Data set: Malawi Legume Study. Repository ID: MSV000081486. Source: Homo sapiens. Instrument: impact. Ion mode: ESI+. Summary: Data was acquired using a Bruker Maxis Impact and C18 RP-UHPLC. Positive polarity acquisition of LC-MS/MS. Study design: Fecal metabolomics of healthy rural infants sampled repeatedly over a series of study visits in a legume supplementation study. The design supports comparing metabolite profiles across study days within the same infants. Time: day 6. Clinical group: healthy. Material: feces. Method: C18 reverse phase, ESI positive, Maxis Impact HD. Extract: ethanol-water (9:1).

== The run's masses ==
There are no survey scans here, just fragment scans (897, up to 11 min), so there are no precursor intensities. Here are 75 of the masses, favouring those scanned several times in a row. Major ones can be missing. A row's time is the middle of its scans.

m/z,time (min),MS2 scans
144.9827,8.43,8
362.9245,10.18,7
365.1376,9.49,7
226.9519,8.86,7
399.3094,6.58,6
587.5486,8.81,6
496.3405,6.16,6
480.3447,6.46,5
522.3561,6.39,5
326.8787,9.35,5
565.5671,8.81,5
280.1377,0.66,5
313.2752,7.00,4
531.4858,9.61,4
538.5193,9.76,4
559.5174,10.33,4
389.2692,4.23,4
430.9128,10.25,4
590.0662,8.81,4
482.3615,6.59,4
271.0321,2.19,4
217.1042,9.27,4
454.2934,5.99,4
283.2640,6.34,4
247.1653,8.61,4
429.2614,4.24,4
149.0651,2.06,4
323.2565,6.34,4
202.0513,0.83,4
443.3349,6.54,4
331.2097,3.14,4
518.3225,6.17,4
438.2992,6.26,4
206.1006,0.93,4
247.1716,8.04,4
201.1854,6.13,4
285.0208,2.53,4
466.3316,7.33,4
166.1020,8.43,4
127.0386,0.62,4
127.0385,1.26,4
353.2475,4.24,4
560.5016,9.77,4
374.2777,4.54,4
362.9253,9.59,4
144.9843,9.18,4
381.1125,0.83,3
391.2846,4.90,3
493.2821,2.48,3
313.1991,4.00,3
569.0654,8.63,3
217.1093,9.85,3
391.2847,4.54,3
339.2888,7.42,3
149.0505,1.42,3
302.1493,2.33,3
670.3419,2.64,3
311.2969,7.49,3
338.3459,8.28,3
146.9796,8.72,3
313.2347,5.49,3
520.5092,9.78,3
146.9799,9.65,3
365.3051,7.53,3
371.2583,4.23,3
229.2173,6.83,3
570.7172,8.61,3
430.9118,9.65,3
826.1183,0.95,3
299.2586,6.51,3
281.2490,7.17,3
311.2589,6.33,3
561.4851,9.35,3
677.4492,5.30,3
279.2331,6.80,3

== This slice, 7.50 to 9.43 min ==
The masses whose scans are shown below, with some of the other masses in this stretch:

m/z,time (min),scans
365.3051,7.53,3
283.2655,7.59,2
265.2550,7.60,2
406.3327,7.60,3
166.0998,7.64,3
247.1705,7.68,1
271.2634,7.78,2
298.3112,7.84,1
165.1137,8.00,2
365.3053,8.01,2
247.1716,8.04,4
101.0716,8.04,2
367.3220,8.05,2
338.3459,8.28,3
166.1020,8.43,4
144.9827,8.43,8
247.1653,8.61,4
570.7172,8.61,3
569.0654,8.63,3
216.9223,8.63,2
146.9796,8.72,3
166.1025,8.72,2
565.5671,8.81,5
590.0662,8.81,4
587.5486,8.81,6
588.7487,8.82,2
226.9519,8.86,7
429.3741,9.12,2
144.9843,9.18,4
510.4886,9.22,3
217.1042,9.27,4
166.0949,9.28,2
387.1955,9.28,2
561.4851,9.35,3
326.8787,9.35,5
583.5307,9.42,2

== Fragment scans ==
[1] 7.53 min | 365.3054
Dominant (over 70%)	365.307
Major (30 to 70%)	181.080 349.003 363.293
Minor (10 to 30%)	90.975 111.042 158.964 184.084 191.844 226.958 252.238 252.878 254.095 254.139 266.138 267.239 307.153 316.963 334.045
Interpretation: Tentative composition C23H41O3+. This scan alone may not settle the call.

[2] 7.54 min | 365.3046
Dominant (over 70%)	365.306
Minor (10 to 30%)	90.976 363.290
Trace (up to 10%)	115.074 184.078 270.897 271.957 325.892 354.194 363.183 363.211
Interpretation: Tentative composition C23H41O3+. This scan alone may not settle the call.

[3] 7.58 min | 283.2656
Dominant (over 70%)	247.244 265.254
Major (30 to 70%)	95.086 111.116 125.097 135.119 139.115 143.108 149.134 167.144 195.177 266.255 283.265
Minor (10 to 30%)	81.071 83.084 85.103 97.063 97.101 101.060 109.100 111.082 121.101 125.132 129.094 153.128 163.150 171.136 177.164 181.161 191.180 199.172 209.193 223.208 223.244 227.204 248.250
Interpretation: Ion formula C18H35O2+; adduct and structure open.

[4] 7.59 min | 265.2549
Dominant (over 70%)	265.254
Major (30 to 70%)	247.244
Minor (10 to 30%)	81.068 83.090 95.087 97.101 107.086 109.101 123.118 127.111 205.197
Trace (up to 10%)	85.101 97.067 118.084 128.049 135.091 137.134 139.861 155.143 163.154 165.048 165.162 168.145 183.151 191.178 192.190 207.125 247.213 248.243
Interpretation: Tentative composition C18H33O+.

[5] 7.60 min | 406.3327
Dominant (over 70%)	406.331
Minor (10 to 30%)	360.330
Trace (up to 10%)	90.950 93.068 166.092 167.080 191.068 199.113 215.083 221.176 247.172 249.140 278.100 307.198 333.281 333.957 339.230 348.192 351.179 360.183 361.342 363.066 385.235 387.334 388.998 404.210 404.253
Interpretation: Tentative composition C25H44NO3+.

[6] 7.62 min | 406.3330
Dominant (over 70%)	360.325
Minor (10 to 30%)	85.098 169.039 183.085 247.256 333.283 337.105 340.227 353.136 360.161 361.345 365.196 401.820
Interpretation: Losses from the precursor: CH2O2 to 360.325. Formula candidates: C25H44NO3+ 0.13. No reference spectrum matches.

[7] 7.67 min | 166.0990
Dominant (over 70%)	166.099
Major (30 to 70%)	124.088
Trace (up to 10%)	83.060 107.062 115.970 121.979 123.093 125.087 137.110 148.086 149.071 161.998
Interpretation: Ion C8H12N3O+, likely [M+H]+ of C8H11N3O; structure open.

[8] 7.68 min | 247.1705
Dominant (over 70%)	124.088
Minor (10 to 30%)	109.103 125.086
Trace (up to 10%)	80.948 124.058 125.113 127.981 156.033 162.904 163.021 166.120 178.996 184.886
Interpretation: Tentative composition C16H23O2+. This scan alone may not settle the call. (p = 0.83)

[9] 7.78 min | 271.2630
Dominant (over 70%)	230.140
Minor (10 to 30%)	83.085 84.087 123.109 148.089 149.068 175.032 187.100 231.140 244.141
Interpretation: Ion formula C17H35O2+; adduct and structure open. This scan alone may not settle the call.

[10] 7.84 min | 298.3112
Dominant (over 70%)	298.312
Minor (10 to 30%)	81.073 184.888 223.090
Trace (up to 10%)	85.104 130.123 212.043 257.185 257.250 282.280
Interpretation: Ion formula C19H40NO+; adduct and structure open.

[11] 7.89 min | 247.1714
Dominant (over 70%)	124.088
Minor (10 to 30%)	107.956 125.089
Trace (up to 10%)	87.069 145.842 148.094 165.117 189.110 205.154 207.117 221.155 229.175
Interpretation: Tentative composition C16H23O2+. This scan alone may not settle the call. (p = 0.74).
Assigned peaks:
- 221.155 = C14H21O2+

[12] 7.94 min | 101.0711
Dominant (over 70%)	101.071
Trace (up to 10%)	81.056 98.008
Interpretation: Tentative composition C4H9N2O+. This scan alone may not settle the call.

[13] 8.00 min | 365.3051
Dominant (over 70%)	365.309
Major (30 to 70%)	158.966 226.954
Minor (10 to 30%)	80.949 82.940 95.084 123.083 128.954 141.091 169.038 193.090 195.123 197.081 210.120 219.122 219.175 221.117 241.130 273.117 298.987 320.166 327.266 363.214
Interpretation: Tentative composition C21H42NaO3+. This ion alone may not settle the call.

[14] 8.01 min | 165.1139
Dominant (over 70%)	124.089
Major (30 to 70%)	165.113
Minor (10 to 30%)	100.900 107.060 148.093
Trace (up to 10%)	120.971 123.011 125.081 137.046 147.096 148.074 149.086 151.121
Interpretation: Tentative composition C8H13N4+. This spectrum alone may not be enough to confirm it. Much of the strong signal is not assigned to this ion.

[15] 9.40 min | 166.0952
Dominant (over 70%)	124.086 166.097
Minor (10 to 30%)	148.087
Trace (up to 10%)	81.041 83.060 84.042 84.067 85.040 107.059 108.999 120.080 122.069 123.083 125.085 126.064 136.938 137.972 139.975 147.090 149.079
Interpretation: Ion C8H12N3O+, likely [M+H]+ of C8H11N3O; structure open. (p = 0.86).
Assigned peaks:
- 83.060 = C4H7N2+
- 107.059 = C6H7N2+
- 124.086 = C6H10N3+
- 148.087 = C8H10N3+
- 166.097 = C8H12N3O+ precursor
Possible structures for C8H11N3O [M+H]+ (probability):
- CC(=O)Nc1ccc(C)c(N)n1 (in silico): 0.08
- CC(=O)Nc1cc(C)cc(N)n1 (in silico): 0.04
- CC(=O)Nc1nc(N)ccc1C (in silico): 0.03
- not listed: 0.85

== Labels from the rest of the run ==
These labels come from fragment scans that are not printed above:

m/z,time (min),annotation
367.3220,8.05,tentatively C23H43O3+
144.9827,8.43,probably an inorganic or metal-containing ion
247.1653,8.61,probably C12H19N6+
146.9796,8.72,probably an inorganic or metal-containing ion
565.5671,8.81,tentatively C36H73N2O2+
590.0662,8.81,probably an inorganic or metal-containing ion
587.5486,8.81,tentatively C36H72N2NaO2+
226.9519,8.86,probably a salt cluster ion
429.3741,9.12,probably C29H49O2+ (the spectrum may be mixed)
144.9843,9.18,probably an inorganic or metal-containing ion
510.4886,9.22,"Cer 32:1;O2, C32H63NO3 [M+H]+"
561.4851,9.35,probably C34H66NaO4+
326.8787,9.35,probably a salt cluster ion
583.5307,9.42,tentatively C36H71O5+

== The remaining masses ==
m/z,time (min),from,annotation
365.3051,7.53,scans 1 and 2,tentatively C23H41O3+
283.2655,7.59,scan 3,probably C18H35O2+
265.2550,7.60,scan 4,tentatively C18H33O+
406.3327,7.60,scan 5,tentatively C25H44NO3+
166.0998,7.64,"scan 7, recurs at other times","probably C8H11N3O [M+H]+ (perhaps background, or a peak's tail)"
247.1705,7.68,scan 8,tentatively C16H23O2+
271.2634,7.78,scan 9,probably C17H35O2+
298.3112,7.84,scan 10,probably C19H40NO+
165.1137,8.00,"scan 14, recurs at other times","tentatively C8H13N4+ (the spectrum may be mixed) (perhaps background, or a peak's tail)"
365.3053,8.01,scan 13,tentatively C21H42NaO3+
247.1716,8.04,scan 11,tentatively C16H23O2+
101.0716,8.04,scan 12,tentatively C4H9N2O+
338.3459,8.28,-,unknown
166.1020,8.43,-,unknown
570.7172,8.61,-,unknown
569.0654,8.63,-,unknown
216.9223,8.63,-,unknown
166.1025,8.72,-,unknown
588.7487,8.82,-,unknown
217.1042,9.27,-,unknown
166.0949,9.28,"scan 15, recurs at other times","probably C8H11N3O [M+H]+ (perhaps background, or a peak's tail)"
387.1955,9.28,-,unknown